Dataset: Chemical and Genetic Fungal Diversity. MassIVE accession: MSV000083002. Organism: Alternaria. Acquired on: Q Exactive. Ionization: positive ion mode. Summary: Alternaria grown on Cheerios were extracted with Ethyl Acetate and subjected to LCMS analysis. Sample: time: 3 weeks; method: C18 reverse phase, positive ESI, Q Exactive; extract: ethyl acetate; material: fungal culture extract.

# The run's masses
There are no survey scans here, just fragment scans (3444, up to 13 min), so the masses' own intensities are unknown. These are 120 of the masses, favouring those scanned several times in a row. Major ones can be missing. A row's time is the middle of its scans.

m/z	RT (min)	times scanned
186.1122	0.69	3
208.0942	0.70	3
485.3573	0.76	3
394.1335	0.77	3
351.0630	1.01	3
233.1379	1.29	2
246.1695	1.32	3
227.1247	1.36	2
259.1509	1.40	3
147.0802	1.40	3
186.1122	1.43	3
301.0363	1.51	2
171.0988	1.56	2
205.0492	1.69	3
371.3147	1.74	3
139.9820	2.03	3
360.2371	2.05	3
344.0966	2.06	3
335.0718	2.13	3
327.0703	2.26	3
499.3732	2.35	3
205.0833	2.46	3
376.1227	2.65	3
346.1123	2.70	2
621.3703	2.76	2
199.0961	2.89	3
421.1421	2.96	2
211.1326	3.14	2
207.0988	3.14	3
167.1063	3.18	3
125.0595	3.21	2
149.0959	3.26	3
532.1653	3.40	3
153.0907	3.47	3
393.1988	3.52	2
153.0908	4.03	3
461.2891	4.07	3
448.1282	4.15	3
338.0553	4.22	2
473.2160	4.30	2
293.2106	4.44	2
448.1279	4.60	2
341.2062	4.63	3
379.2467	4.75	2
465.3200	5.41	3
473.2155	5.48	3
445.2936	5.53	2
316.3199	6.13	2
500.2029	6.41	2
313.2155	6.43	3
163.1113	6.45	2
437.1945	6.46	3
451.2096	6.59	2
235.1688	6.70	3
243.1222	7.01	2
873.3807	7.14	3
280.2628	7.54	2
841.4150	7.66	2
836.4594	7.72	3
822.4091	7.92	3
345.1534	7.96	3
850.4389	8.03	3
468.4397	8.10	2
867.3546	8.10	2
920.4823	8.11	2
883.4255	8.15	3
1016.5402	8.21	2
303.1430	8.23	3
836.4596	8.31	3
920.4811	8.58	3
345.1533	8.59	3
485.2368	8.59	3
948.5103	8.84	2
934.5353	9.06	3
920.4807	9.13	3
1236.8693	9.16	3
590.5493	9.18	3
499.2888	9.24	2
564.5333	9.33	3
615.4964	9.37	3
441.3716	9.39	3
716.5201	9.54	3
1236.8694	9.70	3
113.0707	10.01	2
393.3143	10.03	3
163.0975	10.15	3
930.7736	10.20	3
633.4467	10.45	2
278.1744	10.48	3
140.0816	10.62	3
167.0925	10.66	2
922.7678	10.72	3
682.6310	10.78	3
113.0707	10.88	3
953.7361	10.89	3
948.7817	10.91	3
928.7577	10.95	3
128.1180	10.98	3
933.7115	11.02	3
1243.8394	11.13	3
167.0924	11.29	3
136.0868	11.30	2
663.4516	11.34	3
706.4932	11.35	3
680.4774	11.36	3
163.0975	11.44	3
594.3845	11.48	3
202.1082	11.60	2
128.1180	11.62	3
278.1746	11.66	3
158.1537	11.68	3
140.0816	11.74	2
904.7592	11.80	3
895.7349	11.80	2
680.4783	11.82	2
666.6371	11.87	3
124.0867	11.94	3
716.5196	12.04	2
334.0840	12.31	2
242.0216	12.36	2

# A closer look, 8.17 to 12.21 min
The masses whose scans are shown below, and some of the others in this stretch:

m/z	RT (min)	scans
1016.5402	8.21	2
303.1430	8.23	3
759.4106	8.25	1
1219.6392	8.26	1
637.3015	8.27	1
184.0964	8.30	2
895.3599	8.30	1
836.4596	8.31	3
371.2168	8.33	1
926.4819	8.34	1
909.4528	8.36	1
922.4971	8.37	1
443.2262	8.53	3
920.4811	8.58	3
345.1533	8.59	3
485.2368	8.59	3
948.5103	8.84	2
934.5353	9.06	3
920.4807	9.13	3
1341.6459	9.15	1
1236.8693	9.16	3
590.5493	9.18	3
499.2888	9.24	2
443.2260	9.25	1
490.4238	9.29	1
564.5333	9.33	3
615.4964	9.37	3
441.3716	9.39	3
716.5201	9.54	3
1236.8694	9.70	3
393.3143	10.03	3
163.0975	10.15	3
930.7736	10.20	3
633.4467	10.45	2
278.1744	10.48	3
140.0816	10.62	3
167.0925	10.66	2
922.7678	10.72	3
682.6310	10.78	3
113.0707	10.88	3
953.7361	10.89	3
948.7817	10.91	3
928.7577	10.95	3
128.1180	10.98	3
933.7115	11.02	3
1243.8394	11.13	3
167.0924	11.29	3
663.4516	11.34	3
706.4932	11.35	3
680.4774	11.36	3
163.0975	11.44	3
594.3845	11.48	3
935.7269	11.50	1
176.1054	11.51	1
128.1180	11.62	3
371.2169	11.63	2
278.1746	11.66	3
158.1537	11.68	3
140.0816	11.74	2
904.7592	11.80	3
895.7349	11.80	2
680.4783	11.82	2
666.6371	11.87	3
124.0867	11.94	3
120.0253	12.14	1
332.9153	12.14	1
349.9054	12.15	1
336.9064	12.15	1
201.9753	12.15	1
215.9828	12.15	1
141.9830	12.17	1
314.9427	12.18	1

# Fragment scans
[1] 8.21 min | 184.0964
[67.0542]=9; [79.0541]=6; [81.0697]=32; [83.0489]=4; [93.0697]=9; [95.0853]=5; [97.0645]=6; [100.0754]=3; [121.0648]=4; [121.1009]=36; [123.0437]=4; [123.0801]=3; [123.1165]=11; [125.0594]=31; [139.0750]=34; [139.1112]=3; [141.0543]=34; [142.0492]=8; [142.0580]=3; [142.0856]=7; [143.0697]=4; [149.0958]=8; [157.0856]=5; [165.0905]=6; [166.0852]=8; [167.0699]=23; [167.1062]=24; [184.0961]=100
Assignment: The ion is C9H14NO3+.
Peaks:
  67.0542 = C5H7+
  79.0541 = C6H7+
  81.0697 = C6H9+
  83.0489 = C5H7O+
  93.0697 = C7H9+
  95.0853 = C7H11+
  97.0645 = C6H9O+
  100.0754 = C5H10NO+
  121.0648 = C8H9O+
  123.0437 = C7H7O2+
  123.0801 = C8H11O+
  125.0594 = C7H9O2+
  139.0750 = C8H11O2+
  141.0543 = C7H9O3+
  142.0492 = C6H8NO3+
  142.0856 = C7H12NO2+
  143.0697 = C7H11O3+
  157.0856 = C8H13O3+
  166.0852 = C9H12NO2+
  167.0699 = C9H11O3+
  184.0961 = C9H14NO3+ (precursor)

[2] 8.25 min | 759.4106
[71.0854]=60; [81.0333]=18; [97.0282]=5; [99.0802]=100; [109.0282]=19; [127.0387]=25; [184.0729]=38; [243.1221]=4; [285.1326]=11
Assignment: Fragments with one fitting formula: 127.0387 C6H7O3+, 109.0282 C6H5O2+, 99.0802 C6H11O+, 97.0282 C5H5O2+, 81.0333 C5H5O+, 71.0854 C5H11+. Tentative formulas, best first: C45H59O10+, score 0.10. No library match.

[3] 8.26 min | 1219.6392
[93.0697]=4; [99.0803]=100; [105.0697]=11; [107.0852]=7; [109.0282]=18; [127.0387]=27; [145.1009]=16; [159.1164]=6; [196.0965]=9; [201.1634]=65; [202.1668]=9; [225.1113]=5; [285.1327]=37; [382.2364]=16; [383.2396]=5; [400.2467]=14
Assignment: Fragments with one fitting formula: 159.1164 C12H15+, 145.1009 C11H13+, 127.0387 C6H7O3+, 109.0282 C6H5O2+, 107.0852 C8H11+, 105.0697 C8H9+, 99.0803 C6H11O+. No confident formula. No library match.

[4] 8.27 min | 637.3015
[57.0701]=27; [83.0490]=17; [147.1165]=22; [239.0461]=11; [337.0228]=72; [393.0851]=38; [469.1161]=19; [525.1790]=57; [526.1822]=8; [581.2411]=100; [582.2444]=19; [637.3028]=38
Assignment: Tentative composition C33H51O8P2+.
Possible structures for C33H50O8P2 [M+H]+ (probability):
  CC(C)(C)c1ccc(OP2(=O)OCC3(CO2)COP(=O)(Oc2ccc(C(C)(C)C)cc2C(C)(C)C)OC3)c(C(C)(C)C)c1, p=47%
  none of these, p=53%
Peaks:
  57.0701 = C4H9+
  83.0490 = C5H7O+
  147.1165 = C11H15+
  239.0461 = C11H12O4P+
  337.0228 = C11H15O8P2+
  393.0851 = C15H23O8P2+
  469.1161 = C21H27O8P2+
  525.1790 = C25H35O8P2+
  581.2411 = C29H43O8P2+
  637.3028 = C33H51O8P2+ (precursor)

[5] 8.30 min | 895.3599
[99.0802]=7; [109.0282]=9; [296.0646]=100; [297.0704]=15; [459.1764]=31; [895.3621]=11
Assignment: Fragments with one fitting formula: 109.0282 C6H5O2+, 99.0802 C6H11O+. No confident formula. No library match.

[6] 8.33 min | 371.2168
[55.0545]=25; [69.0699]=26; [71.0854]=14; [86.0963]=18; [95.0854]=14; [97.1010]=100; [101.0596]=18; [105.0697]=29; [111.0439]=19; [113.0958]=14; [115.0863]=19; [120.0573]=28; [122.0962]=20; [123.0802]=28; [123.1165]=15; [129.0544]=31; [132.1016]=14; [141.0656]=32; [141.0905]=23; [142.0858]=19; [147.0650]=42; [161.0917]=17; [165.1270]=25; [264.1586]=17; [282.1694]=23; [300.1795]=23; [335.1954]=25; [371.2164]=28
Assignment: Mass differences fit 2 H2O to 335.1954. Tentative formulas, best first: C18H31N2O6+, score 0.76. Top candidate: [M+H]+ of C18H30N2O6. If C18H31N2O6+: assigned ions: 335.1954 C18H27N2O4+, 300.1795 C15H26NO5+, 282.1694 C15H24NO4+, 264.1586 C15H22NO3+, 165.1270 C11H17O+, 161.0917 C6H13N2O3+, 147.0650 C6H11O4+, 142.0858 C7H12NO2+, 141.0905 C8H13O2+, 141.0656 C6H9N2O2+, 132.1016 C6H14NO2+, 129.0544 C6H9O3+, 123.1165 C9H15+, 123.0802 C8H11O+, 122.0962 C8H12N+, 115.0863 C5H11N2O+, 113.0958 C7H13O+, 111.0439 C6H7O2+, 105.0697 C8H9+, 101.0596 C5H9O2+, 97.1010 C7H13+, 95.0854 C7H11+, 86.0963 C5H12N+, 71.0854 C5H11+, 69.0699 C5H9+, 55.0545 C4H7+. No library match.

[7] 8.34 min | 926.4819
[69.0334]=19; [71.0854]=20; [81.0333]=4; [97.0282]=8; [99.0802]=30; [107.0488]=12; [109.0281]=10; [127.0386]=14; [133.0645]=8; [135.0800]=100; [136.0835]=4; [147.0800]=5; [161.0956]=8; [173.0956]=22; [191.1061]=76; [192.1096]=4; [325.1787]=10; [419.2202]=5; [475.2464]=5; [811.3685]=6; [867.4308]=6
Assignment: Tentatively CC(C)(c1ccc(OCC(O)COc2ccc(C(C)(C)c3ccc(OCC4CO4)cc3)cc2)cc1)c1ccc(OCC(O)COc2ccc(C(C)(C)c3ccc(OCC4CO4)cc3)cc2)cc1 (C57H64O10, [M+NH4]+). Likely class: Benzene and substituted derivatives.
Possible structures for C57H64O10 [M+NH4]+ (probability):
  CC(C)(c1ccc(OCC(O)COc2ccc(C(C)(C)c3ccc(OCC4CO4)cc3)cc2)cc1)c1ccc(OCC(O)COc2ccc(C(C)(C)c3ccc(OCC4CO4)cc3)cc2)cc1, p=62%
  none of these, p=38%
Peaks:
  69.0334 = C4H5O+
  71.0854 = C5H11+
  81.0333 = C5H5O+
  97.0282 = C5H5O2+
  99.0802 = C6H11O+
  107.0488 = C7H7O+
  109.0281 = C6H5O2+
  127.0386 = C6H7O3+
  133.0645 = C9H9O+
  135.0800 = C9H11O+
  147.0800 = C10H11O+
  161.0956 = C11H13O+
  173.0956 = C12H13O+
  191.1061 = C12H15O2+
  325.1787 = C21H25O3+
  419.2202 = C27H31O4+
  475.2464 = C30H35O5+

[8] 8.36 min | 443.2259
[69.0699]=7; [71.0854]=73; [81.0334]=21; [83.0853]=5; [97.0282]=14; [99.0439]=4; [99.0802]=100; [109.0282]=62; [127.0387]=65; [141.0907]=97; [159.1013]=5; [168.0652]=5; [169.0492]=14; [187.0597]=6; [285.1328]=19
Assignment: Tentative composition C22H35O9+.
Peaks:
  69.0699 = C5H9+
  71.0854 = C5H11+
  81.0334 = C5H5O+
  83.0853 = C6H11+
  97.0282 = C5H5O2+
  99.0439 = C5H7O2+
  99.0802 = C6H11O+
  109.0282 = C6H5O2+
  127.0387 = C6H7O3+
  141.0907 = C8H13O2+
  159.1013 = C8H15O3+
  169.0492 = C8H9O4+
  187.0597 = C8H11O5+
  285.1328 = C14H21O6+

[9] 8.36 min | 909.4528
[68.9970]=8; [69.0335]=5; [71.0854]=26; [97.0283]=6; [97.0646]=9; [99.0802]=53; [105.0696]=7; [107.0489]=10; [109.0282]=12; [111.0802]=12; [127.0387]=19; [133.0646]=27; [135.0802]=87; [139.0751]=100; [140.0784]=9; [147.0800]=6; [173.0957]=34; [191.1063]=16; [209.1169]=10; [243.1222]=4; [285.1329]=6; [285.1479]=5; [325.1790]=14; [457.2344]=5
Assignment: Comes out with scan 7, and the two masses fit one molecule, C57H64O10, as [M+NH4]+ there and [M+H]+ here. The ion is then C57H65O10+.
Possible structures for C57H64O10 [M+H]+ (probability):
  CC(C)(c1ccc(OCC(O)COc2ccc(C(C)(C)c3ccc(OCC4CO4)cc3)cc2)cc1)c1ccc(OCC(O)COc2ccc(C(C)(C)c3ccc(OCC4CO4)cc3)cc2)cc1, p=39%
  none of these, p=61%
Peaks:
  68.9970 = C3HO2+
  69.0335 = C4H5O+
  71.0854 = C5H11+
  97.0283 = C5H5O2+
  97.0646 = C6H9O+
  99.0802 = C6H11O+
  105.0696 = C8H9+
  107.0489 = C7H7O+
  109.0282 = C6H5O2+
  111.0802 = C7H11O+
  127.0387 = C6H7O3+
  133.0646 = C9H9O+
  135.0802 = C9H11O+
  139.0751 = C8H11O2+
  147.0800 = C10H11O+
  173.0957 = C12H13O+
  191.1063 = C12H15O2+
  209.1169 = C12H17O3+
  243.1222 = C12H19O5+
  285.1329 = C14H21O6+
  285.1479 = C18H21O3+
  325.1790 = C21H25O3+

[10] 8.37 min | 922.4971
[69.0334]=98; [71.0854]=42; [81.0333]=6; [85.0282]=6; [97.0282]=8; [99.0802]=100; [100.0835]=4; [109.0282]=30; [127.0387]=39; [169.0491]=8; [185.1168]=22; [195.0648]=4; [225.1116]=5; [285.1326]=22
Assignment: Tentative composition C44H76NO19+.
Peaks:
  69.0334 = C4H5O+
  71.0854 = C5H11+
  81.0333 = C5H5O+
  85.0282 = C4H5O2+
  97.0282 = C5H5O2+
  99.0802 = C6H11O+
  109.0282 = C6H5O2+
  127.0387 = C6H7O3+
  169.0491 = C8H9O4+
  185.1168 = C10H17O3+
  195.0648 = C10H11O4+
  225.1116 = C12H17O4+
  285.1326 = C14H21O6+

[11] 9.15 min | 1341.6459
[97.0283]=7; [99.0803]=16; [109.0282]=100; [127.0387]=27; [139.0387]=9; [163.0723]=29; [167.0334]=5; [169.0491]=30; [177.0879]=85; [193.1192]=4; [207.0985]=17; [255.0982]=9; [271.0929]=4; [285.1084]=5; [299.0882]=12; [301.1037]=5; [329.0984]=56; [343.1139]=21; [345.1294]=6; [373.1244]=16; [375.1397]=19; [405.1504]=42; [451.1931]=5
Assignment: Fragments with one fitting formula: 169.0491 C8H9O4+, 139.0387 C7H7O3+, 127.0387 C6H7O3+, 109.0282 C6H5O2+, 99.0803 C6H11O+, 97.0283 C5H5O2+. No confident formula. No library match.

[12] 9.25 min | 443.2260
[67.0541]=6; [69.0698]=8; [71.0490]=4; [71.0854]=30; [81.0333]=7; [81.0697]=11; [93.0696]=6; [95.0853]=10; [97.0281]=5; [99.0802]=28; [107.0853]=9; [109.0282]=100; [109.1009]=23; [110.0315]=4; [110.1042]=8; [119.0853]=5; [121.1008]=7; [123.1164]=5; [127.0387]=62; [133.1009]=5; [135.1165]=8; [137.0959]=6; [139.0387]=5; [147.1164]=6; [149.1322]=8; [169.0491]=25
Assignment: Tentative composition C22H35O9+.
Peaks:
  67.0541 = C5H7+
  69.0698 = C5H9+
  71.0490 = C4H7O+
  71.0854 = C5H11+
  81.0333 = C5H5O+
  81.0697 = C6H9+
  93.0696 = C7H9+
  95.0853 = C7H11+
  97.0281 = C5H5O2+
  99.0802 = C6H11O+
  107.0853 = C8H11+
  109.0282 = C6H5O2+
  109.1009 = C8H13+
  119.0853 = C9H11+
  121.1008 = C9H13+
  123.1164 = C9H15+
  127.0387 = C6H7O3+
  133.1009 = C10H13+
  135.1165 = C10H15+
  137.0959 = C9H13O+
  139.0387 = C7H7O3+
  147.1164 = C11H15+
  149.1322 = C11H17+
  169.0491 = C8H9O4+

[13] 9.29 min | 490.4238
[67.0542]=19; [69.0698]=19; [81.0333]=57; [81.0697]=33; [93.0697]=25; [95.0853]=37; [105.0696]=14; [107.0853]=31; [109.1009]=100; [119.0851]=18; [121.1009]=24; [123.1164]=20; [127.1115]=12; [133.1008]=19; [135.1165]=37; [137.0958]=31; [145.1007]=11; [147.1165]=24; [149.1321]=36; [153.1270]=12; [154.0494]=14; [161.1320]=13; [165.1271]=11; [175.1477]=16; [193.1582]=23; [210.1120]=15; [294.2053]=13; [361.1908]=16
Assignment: C31H56NO3+; most likely C31H52O3 as [M+NH4]+. No structure assigned.
Peaks:
  67.0542 = C5H7+
  69.0698 = C5H9+
  81.0333 = C5H5O+
  81.0697 = C6H9+
  93.0697 = C7H9+
  95.0853 = C7H11+
  105.0696 = C8H9+
  107.0853 = C8H11+
  109.1009 = C8H13+
  119.0851 = C9H11+
  121.1009 = C9H13+
  123.1164 = C9H15+
  127.1115 = C8H15O+
  133.1008 = C10H13+
  135.1165 = C10H15+
  137.0958 = C9H13O+
  145.1007 = C11H13+
  147.1165 = C11H15+
  149.1321 = C11H17+
  153.1270 = C10H17O+
  154.0494 = C7H8NO3+
  161.1320 = C12H17+
  165.1271 = C11H17O+
  175.1477 = C13H19+
  193.1582 = C13H21O+
  210.1120 = C11H16NO3+
  294.2053 = C17H28NO3+

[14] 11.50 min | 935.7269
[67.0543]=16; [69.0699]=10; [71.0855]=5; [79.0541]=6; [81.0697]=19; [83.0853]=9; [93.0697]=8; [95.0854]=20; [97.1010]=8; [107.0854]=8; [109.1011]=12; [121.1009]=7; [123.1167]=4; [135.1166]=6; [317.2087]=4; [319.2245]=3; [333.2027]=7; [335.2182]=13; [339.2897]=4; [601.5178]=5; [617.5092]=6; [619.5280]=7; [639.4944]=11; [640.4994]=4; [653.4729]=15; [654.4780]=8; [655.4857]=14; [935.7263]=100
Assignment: C57H100NaO8+; most likely C57H100O8 as [M+Na]+. No structure assigned. A better scan would help confirm this.
Peaks:
  67.0543 = C5H7+
  69.0699 = C5H9+
  71.0855 = C5H11+
  79.0541 = C6H7+
  81.0697 = C6H9+
  83.0853 = C6H11+
  93.0697 = C7H9+
  95.0854 = C7H11+
  97.1010 = C7H13+
  107.0854 = C8H11+
  109.1011 = C8H13+
  121.1009 = C9H13+
  123.1167 = C9H15+
  135.1166 = C10H15+
  317.2087 = C18H30NaO3+
  319.2245 = C18H32NaO3+
  333.2027 = C18H30NaO4+
  335.2182 = C18H32NaO4+
  339.2897 = C21H39O3+
  601.5178 = C39H69O4+
  617.5092 = C37H70NaO5+
  639.4944 = C39H68NaO5+
  653.4729 = C39H66NaO6+
  935.7263 = C57H100NaO8+ (precursor)

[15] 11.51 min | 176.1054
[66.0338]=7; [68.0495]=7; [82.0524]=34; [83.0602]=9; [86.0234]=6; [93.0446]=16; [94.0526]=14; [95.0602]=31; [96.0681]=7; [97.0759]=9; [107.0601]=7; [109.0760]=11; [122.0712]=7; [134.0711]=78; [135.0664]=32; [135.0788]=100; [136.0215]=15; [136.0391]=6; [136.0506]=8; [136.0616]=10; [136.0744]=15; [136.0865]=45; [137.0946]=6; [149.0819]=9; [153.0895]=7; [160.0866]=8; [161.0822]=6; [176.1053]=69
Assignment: Fragments with one fitting formula: 161.0822 C8H9N4+, 160.0866 C9H10N3+, 149.0819 C7H9N4+, 136.0865 C7H10N3+, 135.0664 C6H7N4+, 134.0711 C7H8N3+, 122.0712 C6H8N3+, 109.0760 C6H9N2+, 107.0601 C6H7N2+, 68.0495 C4H6N+, 66.0338 C4H4N+. No confident formula. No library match.

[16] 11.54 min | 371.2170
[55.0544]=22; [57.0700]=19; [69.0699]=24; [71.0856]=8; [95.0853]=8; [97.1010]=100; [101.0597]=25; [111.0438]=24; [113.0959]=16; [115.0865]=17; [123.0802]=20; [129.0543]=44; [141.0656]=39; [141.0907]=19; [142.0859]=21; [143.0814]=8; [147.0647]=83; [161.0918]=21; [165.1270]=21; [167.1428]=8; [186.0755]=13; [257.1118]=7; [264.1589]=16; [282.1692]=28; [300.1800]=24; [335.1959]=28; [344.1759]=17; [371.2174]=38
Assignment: Mass differences fit 2 H2O to 335.1959. Tentative formulas, best first: C18H31N2O6+, score 0.67. Top candidate: [M+H]+ of C18H30N2O6. If C18H31N2O6+: fragment formulas: 335.1959 C18H27N2O4+, 300.1800 C15H26NO5+, 282.1692 C15H24NO4+, 264.1589 C15H22NO3+, 257.1118 C11H17N2O5+, 186.0755 C8H12NO4+, 167.1428 C11H19O+, 165.1270 C11H17O+, 161.0918 C6H13N2O3+, 147.0647 C6H11O4+, 143.0814 C6H11N2O2+, 142.0859 C7H12NO2+, 141.0907 C8H13O2+, 141.0656 C6H9N2O2+, 129.0543 C6H9O3+, 123.0802 C8H11O+, 115.0865 C5H11N2O+, 113.0959 C7H13O+, 111.0438 C6H7O2+, 101.0597 C5H9O2+, 97.1010 C7H13+, 95.0853 C7H11+, 71.0856 C5H11+, 69.0699 C5H9+, 57.0700 C4H9+, 55.0544 C4H7+. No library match.

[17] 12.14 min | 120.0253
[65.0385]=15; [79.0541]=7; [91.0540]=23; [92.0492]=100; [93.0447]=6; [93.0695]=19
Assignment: No confident formula. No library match.

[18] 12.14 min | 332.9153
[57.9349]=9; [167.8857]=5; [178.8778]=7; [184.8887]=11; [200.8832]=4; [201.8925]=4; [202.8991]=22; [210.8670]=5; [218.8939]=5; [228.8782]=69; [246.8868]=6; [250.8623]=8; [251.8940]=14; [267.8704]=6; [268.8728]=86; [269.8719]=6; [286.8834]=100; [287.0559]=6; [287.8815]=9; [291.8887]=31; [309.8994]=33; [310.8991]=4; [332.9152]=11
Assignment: Likely inorganic or metal-containing ion.

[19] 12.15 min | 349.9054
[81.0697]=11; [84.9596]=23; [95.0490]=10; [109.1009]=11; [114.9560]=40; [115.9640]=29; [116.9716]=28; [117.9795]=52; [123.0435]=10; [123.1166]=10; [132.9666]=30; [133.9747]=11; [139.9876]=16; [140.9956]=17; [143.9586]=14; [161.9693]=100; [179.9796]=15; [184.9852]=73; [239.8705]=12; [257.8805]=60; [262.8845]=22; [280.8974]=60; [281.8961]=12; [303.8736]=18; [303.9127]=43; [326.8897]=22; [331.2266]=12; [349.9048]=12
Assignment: Likely inorganic or metal-containing ion.

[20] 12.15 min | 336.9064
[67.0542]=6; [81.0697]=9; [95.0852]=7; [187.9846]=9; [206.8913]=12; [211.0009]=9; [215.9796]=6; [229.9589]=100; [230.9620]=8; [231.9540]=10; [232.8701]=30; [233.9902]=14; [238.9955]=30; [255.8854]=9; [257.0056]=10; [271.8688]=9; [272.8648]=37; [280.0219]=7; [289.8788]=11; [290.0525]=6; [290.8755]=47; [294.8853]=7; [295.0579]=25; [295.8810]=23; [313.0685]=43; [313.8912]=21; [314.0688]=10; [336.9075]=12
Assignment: Likely inorganic or metal-containing ion.

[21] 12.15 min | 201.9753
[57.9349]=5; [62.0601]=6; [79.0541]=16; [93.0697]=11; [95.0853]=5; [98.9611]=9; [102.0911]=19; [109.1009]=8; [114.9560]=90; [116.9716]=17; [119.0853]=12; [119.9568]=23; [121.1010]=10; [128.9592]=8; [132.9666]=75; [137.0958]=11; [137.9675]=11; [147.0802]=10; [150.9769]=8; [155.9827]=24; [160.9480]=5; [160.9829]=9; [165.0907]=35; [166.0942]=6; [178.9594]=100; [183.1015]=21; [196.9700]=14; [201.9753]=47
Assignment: Likely inorganic or metal-containing ion.

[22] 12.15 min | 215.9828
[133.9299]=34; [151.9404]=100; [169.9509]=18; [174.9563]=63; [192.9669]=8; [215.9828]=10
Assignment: Likely inorganic or metal-containing ion.

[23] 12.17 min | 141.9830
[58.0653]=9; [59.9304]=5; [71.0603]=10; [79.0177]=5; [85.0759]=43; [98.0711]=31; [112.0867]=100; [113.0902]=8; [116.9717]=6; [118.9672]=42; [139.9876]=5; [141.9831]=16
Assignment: Likely inorganic or metal-containing ion. A better scan would help confirm this.

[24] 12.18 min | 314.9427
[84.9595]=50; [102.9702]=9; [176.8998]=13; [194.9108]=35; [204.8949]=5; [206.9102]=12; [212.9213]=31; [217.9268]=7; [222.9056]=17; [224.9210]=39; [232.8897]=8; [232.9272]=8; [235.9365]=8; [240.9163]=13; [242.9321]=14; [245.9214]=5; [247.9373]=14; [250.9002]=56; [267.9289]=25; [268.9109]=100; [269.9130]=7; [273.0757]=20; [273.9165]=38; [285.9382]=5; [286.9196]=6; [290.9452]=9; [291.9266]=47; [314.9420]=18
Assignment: Likely inorganic or metal-containing ion.

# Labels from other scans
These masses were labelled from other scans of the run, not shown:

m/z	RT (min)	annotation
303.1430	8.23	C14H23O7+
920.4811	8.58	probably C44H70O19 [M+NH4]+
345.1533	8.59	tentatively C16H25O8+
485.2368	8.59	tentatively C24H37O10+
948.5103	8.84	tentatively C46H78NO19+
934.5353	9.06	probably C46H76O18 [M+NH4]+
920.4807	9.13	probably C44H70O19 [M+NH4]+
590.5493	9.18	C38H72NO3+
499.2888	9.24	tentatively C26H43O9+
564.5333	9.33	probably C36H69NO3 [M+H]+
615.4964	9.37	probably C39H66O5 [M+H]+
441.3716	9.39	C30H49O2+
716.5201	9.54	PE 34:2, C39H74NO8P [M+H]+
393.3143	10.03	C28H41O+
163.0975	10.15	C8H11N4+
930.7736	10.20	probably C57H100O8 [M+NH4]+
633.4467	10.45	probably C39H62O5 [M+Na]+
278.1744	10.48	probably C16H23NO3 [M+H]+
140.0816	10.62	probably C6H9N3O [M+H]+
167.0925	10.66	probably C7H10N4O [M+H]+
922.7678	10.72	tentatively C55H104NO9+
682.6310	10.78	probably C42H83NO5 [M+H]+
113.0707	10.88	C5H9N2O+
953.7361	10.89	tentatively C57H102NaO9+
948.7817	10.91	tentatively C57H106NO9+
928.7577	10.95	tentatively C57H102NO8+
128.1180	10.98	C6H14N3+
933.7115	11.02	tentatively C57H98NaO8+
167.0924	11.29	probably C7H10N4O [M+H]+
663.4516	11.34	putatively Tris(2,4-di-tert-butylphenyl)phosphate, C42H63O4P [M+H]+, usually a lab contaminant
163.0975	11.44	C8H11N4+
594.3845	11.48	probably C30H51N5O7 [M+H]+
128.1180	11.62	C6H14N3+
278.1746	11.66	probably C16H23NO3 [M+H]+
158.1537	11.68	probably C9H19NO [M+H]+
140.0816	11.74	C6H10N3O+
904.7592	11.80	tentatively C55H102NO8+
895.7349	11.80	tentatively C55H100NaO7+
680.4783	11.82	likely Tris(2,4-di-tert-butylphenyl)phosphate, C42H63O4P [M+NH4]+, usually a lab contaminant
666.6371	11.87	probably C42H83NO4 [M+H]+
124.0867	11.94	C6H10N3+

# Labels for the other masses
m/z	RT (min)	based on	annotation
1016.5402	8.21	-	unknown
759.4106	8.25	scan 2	unknown
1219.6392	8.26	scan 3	unknown
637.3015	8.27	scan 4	tentatively C33H51O8P2+
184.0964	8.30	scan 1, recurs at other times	C9H14NO3+ (perhaps background, or a peak's tail)
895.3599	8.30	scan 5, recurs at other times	unknown (perhaps background, or a peak's tail)
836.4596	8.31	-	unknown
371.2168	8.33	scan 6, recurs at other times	unknown (perhaps background, or a peak's tail)
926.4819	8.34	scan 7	tentatively CC(C)(c1ccc(OCC(O)COc2ccc(C(C)(C)c3ccc(OCC4CO4)cc3)cc2)cc1)c1ccc(OCC(O)COc2ccc(C(C)(C)c3ccc(OCC4CO4)cc3)cc2)cc1, C57H64O10 [M+NH4]+, usually a lab contaminant
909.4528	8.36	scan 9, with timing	probably [M+H]+ of the molecule that gives 926.4819 (C57H64O10), usually a lab contaminant
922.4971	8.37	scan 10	tentatively C44H76NO19+
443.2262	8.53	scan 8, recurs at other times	tentatively C22H35O9+ (perhaps background, or a peak's tail)
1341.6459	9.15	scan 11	unknown
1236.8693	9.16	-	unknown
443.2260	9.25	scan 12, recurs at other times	tentatively C22H35O9+ (perhaps background, or a peak's tail)
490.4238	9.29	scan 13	probably C31H52O3 [M+NH4]+
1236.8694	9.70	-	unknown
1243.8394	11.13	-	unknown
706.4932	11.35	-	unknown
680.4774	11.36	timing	probably [M+NH4]+ of the molecule that gives 663.4516 (putatively Tris(2,4-di-tert-butylphenyl)phosphate), usually a lab contaminant
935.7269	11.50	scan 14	probably C57H100O8 [M+Na]+
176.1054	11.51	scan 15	unknown
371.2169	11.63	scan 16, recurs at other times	unknown (perhaps background, or a peak's tail)
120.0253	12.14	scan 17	unknown
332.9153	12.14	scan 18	probably an inorganic or metal-containing ion
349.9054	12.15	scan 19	probably an inorganic or metal-containing ion
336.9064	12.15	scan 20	probably an inorganic or metal-containing ion
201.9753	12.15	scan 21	probably an inorganic or metal-containing ion
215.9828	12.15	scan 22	probably an inorganic or metal-containing ion
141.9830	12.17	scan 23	probably an inorganic or metal-containing ion
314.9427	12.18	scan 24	probably an inorganic or metal-containing ion

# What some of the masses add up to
- At 8.34 min, 2 masses probably come from one molecule, tentatively CC(C)(c1ccc(OCC(O)COc2ccc(C(C)(C)c3ccc(OCC4CO4)cc3)cc2)cc1)c1ccc(OCC(O)COc2ccc(C(C)(C)c3ccc(OCC4CO4)cc3)cc2)cc1 (C57H64O10), usually a lab contaminant: 926.4819 [M+NH4]+ and 909.4528 [M+H]+.
- At 11.34 min, 2 masses probably come from one molecule, putatively Tris(2,4-di-tert-butylphenyl)phosphate (C42H63O4P), usually a lab contaminant: 663.4516 [M+H]+ and 680.4774 [M+NH4]+.